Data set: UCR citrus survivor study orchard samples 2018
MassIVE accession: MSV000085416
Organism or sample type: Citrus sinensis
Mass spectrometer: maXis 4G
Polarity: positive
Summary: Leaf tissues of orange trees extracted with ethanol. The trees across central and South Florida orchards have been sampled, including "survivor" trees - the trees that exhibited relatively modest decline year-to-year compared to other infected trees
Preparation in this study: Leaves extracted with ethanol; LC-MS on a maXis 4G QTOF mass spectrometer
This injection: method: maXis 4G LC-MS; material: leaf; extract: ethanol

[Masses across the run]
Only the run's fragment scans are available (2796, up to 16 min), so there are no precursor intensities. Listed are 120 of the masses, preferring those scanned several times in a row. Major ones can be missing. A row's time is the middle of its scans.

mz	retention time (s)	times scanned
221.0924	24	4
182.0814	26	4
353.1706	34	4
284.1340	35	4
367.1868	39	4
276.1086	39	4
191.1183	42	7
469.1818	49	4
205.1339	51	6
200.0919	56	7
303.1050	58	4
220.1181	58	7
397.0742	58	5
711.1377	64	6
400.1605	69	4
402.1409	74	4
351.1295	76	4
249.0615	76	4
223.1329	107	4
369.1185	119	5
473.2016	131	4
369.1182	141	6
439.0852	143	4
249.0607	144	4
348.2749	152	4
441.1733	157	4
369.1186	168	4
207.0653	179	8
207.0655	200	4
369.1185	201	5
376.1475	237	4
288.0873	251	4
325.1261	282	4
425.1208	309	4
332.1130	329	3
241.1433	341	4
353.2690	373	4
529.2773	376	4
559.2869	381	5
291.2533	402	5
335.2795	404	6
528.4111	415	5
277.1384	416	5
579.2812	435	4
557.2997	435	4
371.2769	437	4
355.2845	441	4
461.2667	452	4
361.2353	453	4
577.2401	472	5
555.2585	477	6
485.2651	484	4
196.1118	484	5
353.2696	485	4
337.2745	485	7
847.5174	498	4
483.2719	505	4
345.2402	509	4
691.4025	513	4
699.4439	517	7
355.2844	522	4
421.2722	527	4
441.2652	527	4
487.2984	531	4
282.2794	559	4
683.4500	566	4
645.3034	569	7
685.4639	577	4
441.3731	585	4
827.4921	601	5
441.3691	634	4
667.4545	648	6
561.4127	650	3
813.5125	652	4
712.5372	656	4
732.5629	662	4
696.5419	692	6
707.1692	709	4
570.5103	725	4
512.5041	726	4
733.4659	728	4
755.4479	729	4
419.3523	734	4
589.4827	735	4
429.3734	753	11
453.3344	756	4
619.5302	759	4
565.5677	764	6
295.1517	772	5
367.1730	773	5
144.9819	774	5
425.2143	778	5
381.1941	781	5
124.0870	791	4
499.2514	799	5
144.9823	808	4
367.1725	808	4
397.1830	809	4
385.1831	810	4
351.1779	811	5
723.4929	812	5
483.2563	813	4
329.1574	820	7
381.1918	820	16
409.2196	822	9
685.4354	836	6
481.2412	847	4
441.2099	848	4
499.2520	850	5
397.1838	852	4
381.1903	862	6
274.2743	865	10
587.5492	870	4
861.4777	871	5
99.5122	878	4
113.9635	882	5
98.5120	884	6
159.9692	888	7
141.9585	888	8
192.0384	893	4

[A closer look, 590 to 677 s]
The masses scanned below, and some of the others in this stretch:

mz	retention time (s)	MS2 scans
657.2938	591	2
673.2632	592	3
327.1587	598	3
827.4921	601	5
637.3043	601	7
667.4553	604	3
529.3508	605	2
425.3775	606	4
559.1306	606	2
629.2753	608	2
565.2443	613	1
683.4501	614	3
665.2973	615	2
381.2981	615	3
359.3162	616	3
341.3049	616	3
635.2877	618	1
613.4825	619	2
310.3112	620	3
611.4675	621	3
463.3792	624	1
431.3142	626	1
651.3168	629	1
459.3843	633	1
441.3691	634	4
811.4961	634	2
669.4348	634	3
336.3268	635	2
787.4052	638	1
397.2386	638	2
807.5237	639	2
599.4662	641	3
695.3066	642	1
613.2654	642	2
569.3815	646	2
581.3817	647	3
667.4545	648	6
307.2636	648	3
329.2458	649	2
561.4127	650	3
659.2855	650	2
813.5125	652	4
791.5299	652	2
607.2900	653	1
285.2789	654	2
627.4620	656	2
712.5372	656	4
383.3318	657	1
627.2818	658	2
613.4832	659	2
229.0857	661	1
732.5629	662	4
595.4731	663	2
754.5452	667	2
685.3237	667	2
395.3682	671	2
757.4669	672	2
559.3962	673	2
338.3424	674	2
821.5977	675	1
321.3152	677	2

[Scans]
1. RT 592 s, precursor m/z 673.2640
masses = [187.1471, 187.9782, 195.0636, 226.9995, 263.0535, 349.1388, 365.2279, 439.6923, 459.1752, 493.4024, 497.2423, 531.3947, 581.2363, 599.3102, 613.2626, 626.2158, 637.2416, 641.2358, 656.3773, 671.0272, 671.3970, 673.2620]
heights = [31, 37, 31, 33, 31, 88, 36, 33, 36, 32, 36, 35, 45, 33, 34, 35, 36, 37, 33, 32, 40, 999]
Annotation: Tentative composition C36H42NaO11+. A better scan would help confirm this.

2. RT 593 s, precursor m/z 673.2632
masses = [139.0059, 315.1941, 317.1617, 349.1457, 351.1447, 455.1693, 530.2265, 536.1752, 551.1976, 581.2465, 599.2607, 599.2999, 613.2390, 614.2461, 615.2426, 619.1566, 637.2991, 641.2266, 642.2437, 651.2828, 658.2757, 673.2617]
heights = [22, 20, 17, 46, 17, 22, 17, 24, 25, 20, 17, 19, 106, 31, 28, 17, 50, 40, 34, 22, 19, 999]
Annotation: Tentative composition C36H42NaO11+. A better scan would help confirm this.

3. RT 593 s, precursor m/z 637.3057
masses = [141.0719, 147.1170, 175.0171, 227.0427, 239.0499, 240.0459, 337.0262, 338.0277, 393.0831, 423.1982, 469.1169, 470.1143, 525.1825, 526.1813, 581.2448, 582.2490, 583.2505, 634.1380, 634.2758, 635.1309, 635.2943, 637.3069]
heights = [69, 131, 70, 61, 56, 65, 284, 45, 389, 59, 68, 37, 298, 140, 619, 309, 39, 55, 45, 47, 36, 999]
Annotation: Tentative composition C33H51O8P2+. Estimated probability 0.58.
Structure candidates for C33H50O8P2 [M+H]+, most likely first:
  0.47 CC(C)(C)c1ccc(OP2(=O)OCC3(CO2)COP(=O)(Oc2ccc(C(C)(C)C)cc2C(C)(C)C)OC3)c(C(C)(C)C)c1
  0.53 something else
Peak formulas, by exact mass:
  637.3069: precursor
  581.2448: C29H43O8P2+
  525.1825: C25H35O8P2+
  469.1169: C21H27O8P2+
  337.0262: C18H10O5P+
  147.1170: C11H15+

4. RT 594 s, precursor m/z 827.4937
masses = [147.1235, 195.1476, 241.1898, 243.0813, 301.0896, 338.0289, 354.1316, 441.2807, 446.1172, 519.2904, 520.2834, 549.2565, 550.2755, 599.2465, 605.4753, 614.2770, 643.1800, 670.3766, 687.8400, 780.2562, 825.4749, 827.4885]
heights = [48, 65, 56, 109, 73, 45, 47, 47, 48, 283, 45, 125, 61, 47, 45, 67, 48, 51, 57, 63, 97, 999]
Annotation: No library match. No formula scored well. Low-mass fragments fit 147.1235 C5H15N4O+.

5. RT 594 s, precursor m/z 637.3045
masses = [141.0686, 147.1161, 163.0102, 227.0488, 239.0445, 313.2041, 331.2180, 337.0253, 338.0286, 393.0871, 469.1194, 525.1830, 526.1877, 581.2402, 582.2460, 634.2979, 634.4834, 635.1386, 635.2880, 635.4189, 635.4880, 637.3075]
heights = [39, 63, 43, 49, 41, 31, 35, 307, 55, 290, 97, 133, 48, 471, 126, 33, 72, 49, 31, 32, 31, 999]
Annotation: Tentative composition C33H51O8P2+. Estimated probability 0.58.
Structure candidates for C33H50O8P2 [M+H]+, most likely first:
  0.47 CC(C)(C)c1ccc(OP2(=O)OCC3(CO2)COP(=O)(Oc2ccc(C(C)(C)C)cc2C(C)(C)C)OC3)c(C(C)(C)C)c1
  0.53 something else
Peak formulas, by exact mass:
  637.3075: precursor
  581.2402: C29H43O8P2+
  469.1194: C21H27O8P2+
  393.0871: C15H23O8P2+
  313.2041: C14H35O3P2+
  239.0445: C4H17O7P2+
  147.1161: C11H15+

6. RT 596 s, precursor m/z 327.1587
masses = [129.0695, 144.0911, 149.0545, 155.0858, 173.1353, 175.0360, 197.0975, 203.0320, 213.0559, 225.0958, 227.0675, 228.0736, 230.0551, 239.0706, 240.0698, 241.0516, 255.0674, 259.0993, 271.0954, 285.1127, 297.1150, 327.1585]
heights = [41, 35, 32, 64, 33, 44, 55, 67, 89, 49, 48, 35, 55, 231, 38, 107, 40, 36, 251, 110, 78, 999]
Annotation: Likely formula C20H22O4 ([M+H]+, ion C20H23O4+).

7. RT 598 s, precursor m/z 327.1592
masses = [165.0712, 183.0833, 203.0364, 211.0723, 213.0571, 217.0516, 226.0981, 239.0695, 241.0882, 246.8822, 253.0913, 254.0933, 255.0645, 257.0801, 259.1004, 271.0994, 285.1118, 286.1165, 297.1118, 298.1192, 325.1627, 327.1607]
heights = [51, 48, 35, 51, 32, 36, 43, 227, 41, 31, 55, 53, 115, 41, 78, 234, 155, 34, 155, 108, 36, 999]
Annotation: Ion formula C20H23O4+; adduct and structure open. A better scan would help confirm this.

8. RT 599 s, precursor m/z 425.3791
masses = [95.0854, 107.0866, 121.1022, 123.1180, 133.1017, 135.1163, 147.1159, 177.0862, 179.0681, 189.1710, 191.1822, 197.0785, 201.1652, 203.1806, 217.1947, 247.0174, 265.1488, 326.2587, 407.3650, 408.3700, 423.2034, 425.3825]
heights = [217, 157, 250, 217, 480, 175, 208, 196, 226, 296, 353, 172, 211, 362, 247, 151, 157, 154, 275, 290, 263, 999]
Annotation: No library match. No formula scored well. Low-mass fragments fit 147.1159 C11H15+, 135.1163 C10H15+, 133.1017 C10H13+, 95.0854 C7H11+.

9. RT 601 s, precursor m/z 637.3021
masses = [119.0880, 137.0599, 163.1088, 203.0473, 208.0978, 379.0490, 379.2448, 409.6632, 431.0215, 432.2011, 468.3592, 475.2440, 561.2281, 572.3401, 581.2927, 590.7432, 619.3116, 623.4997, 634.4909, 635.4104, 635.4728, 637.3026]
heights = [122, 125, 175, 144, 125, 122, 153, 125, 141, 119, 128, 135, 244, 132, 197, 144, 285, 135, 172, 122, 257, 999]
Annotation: Tentative composition C37H41N4O6+. A better scan would help confirm this.

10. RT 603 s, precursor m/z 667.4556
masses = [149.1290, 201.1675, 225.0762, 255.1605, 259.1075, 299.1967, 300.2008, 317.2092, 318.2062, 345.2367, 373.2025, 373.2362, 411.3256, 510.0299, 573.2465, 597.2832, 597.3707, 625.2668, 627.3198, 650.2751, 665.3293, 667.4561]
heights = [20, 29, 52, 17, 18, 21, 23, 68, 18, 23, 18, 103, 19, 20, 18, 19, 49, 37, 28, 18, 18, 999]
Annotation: Tentative composition C39H64NaO7+.

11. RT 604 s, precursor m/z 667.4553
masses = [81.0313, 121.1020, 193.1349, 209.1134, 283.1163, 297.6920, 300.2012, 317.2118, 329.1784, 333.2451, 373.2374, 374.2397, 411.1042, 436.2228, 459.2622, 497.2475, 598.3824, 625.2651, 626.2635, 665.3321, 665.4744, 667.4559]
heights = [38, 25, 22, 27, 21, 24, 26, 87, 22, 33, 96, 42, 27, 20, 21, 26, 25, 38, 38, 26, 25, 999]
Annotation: Ion formula C39H64NaO7+; adduct and structure open. A better scan would help confirm this.

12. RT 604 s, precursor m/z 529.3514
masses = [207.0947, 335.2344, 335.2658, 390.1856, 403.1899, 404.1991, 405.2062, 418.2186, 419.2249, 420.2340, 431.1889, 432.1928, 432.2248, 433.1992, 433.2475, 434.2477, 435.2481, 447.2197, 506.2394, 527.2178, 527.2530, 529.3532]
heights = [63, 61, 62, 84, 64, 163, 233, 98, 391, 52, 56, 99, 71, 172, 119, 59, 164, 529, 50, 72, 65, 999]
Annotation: Tentative composition C30H50NaO6+. A better scan would help confirm this. Much of the strong signal is not assigned to this ion.

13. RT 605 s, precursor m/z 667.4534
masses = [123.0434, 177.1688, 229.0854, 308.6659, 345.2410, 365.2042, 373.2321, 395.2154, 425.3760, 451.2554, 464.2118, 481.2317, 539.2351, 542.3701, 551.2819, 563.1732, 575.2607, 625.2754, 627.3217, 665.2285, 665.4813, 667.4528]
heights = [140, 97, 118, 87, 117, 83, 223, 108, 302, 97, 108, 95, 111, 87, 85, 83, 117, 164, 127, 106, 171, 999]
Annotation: Tentative composition C39H64NaO7+. A better scan would help confirm this.

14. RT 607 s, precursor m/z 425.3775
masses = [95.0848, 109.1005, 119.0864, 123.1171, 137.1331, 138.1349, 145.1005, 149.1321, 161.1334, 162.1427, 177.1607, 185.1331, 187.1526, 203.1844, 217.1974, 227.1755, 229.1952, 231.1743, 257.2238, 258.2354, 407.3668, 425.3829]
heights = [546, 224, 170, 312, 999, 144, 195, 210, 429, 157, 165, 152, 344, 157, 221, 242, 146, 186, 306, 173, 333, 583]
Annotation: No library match. No formula scored well. Mass differences fit H2O to 407.3668. Low-mass fragments fit 149.1321 C11H17+, 145.1005 C11H13+, 137.1331 C10H17+, 123.1171 C9H15+, 109.1005 C8H13+, 95.0848 C7H11+.

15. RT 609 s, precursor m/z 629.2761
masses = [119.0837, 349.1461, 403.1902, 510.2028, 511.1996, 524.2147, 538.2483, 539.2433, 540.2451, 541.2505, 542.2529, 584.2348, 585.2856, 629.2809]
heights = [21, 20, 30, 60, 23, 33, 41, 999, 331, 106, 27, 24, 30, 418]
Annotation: Likely formula C36H38N4O5 ([M+Na]+, ion C36H38N4NaO5+). Estimated probability 0.72.

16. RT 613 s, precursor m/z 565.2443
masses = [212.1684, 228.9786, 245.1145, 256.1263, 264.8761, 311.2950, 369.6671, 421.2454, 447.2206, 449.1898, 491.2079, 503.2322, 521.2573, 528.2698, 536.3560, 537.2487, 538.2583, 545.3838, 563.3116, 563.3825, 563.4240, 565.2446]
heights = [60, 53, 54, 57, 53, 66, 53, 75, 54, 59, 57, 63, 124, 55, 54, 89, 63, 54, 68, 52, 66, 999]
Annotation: Tentative composition C33H33N4O5+.

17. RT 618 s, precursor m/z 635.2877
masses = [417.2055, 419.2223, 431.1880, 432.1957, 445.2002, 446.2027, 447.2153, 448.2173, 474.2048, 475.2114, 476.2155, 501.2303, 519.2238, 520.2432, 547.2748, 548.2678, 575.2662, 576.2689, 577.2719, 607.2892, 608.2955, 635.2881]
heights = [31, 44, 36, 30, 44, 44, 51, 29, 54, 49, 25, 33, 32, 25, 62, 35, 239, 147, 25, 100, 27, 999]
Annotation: Likely formula C37H38N4O6 ([M+H]+, ion C37H39N4O6+). Estimated probability 0.85. Class: Tetrapyrroles and derivatives. A better scan would help confirm this.
Peak formulas, by exact mass:
  635.2881: precursor
  607.2892: C36H39N4O5+
  575.2662: C35H35N4O4+
  548.2678: C35H36N2O4+•
  520.2432: C29H34N3O6+
  519.2238: C28H31N4O6+
  501.2303: C32H29N4O2+
  448.2173: C35H28+•
  447.2153: C28H31O5+
  446.2027: C35H26+•
  432.1957: C30H26NO2+

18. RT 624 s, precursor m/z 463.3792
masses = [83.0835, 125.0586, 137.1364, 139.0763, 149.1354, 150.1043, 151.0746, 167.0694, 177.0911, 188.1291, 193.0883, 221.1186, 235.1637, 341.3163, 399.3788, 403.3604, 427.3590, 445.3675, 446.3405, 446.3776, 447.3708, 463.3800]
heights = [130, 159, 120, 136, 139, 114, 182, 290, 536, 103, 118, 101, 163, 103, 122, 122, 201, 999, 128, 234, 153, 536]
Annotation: Ion formula C29H51O4+; adduct and structure open. Estimated probability 0.94.
Structure candidates for C29H50O4 [M+H]+, most likely first:
  0.35 Alpha-Tocospiro A, CC(=O)C1(O)C(C)=C(C)C(=O)C12CCC(C)(CCCC(C)CCCC(C)CCCC(C)C)O2
  0.06 CC(=O)C12OC(C)(CCCC(C)CCCC(C)CCCC(C)C)CCC1(O)C(=O)C(C)=C2C
  0.04 Cc1c(C)c2c(c(C(O)O)c1O)CCC(C)(CCCC(C)CCCC(C)CCCC(C)C)O2
  0.55 something else
Peak formulas, by exact mass:
  463.3800: precursor
  446.3776: C29H50O3+•
  445.3675: C29H49O3+
  427.3590: C29H47O2+
  177.0911: C11H13O2+
  167.0694: C9H11O3+
  151.0746: C9H11O2+
  150.1043: C10H14O+•

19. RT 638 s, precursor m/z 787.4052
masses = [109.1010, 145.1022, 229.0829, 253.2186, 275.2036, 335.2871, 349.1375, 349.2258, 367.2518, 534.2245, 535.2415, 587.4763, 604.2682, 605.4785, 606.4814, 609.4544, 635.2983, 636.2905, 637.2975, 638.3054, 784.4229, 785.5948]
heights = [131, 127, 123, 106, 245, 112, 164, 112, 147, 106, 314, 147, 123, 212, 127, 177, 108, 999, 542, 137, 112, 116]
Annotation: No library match. No formula scored well. Low-mass fragments fit 109.1010 C8H13+.

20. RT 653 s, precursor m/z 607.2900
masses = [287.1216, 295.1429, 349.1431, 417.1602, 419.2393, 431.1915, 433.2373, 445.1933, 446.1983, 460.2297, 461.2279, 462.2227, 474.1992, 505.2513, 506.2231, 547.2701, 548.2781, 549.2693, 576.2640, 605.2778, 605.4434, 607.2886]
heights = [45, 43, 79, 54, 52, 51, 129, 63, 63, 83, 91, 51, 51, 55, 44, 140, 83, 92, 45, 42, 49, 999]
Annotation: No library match. No formula scored well. Mass differences fit C2H4O2 to 547.2701.

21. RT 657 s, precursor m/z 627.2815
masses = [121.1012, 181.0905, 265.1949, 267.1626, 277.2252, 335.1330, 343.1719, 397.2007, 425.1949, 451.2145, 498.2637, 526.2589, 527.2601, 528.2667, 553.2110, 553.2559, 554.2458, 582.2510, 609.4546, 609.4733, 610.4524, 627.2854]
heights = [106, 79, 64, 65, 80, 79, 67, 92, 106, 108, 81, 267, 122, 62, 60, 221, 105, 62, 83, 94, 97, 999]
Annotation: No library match. No formula scored well. Low-mass fragments fit 121.1012 C9H13+.

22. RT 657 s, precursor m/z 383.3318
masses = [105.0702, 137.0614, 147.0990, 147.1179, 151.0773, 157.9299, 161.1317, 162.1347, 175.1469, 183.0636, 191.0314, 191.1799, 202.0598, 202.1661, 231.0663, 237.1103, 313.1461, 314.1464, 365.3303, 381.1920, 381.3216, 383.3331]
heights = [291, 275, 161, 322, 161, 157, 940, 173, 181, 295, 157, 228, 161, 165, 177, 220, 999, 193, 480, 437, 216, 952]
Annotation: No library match. No formula scored well. Low-mass fragments fit 161.1317 C12H17+, 105.0702 C8H9+.

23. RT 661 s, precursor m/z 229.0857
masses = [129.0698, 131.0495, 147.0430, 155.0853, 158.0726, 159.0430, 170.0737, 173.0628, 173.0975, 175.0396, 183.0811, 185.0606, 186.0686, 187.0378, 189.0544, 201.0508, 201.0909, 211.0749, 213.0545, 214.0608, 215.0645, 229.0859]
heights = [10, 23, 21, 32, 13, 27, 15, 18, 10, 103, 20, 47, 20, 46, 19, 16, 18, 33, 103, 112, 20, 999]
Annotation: Likely formula C14H12O3 ([M+H]+, ion C14H13O3+). Estimated probability 0.95.
Structure candidates for C14H12O3 [M+H]+, most likely first:
  0.19 Seselin, CC1(C)C=Cc2c(ccc3ccc(=O)oc23)O1
  0.11 Xanthyletin, CC1(C)C=Cc2cc3ccc(=O)oc3cc2O1
  0.70 something else
Peak formulas, by exact mass:
  229.0859: precursor
  213.0545: C13H9O3+
  211.0749: C14H11O2+
  201.0909: C13H13O2+
  189.0544: C11H9O3+
  185.0606: C12H9O2+
  183.0811: C13H11O+
  175.0396: C10H7O3+
  158.0726: C11H10O+•
  155.0853: C12H11+
  147.0430: C9H7O2+
  131.0495: C9H7O+
  129.0698: C10H9+

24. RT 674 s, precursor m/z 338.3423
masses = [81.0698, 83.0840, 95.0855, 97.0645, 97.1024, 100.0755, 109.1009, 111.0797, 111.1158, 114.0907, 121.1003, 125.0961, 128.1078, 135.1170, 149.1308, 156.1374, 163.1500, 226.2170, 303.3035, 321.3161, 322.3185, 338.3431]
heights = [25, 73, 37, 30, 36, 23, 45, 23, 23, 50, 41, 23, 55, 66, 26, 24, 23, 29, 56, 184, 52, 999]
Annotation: Likely formula C22H43NO ([M+H]+, ion C22H44NO+). Estimated probability 0.96.
Peak formulas, by exact mass:
  338.3431: precursor
  321.3161: C22H41O+
  303.3035: C22H39+
  226.2170: C14H28NO+
  156.1374: C9H18NO+
  135.1170: C10H15+
  128.1078: C7H14NO+
  125.0961: C8H13O+
  121.1003: C9H13+
  114.0907: C6H12NO+
  111.1158: C8H15+
  111.0797: C7H11O+
  109.1009: C8H13+
  100.0755: C5H10NO+
  97.0645: C6H9O+
  95.0855: C7H11+
  81.0698: C6H9+

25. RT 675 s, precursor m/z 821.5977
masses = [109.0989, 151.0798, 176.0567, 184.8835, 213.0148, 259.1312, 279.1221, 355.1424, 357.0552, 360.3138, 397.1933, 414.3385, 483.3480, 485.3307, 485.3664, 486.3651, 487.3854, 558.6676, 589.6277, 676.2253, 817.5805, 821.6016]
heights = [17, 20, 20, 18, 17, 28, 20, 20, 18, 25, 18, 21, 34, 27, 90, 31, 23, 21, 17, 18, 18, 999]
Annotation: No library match. No formula scored well.

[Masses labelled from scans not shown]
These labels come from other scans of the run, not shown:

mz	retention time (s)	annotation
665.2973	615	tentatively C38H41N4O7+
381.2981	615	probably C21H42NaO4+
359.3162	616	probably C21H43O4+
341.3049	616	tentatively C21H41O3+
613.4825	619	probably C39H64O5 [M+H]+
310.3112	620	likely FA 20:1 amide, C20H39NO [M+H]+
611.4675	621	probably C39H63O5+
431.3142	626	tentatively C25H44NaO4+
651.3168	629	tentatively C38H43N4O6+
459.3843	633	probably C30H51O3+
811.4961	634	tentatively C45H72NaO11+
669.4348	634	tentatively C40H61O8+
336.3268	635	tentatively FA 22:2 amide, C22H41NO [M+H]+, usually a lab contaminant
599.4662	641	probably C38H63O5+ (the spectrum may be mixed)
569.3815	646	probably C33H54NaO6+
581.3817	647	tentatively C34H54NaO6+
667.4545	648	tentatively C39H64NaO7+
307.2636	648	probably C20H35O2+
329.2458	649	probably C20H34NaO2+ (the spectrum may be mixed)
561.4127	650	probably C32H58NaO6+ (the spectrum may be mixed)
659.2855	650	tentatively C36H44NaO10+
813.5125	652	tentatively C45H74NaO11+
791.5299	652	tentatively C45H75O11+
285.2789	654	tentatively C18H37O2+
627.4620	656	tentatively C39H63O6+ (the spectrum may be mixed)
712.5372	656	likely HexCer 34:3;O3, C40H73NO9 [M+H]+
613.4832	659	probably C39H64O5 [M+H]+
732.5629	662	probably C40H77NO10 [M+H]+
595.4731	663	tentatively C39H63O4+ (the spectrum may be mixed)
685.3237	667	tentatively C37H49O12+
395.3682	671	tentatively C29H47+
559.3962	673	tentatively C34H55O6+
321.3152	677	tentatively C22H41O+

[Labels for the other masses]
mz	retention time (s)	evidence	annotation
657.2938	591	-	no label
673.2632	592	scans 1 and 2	tentatively C36H42NaO11+
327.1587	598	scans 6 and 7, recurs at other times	probably C20H22O4 [M+H]+ (perhaps background, or a peak's tail)
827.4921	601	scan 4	no label
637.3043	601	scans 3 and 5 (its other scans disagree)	tentatively C33H51O8P2+
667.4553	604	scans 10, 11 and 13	tentatively C39H64NaO7+
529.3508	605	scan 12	tentatively C30H50NaO6+ (the spectrum may be mixed)
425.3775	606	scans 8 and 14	no label
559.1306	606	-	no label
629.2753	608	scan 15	probably C36H38N4O5 [M+Na]+
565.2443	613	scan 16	tentatively C33H33N4O5+
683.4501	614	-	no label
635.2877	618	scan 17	probably C37H38N4O6 [M+H]+
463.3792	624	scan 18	C29H51O4+
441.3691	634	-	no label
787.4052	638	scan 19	no label
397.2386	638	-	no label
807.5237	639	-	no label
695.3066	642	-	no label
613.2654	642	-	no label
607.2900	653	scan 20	no label
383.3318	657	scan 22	no label
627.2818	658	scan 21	no label
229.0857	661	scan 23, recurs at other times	probably C14H12O3 [M+H]+ (perhaps background, or a peak's tail)
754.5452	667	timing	probably [M+Na]+ of the molecule that gives 732.5629 (C40H77NO10)
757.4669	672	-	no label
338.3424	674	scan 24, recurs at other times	probably C22H43NO [M+H]+ (perhaps background, or a peak's tail)
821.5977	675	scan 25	no label

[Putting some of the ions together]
- At 662 s, 2 masses probably come from one molecule, C40H77NO10: 732.5629 [M+H]+ and 754.5452 [M+Na]+.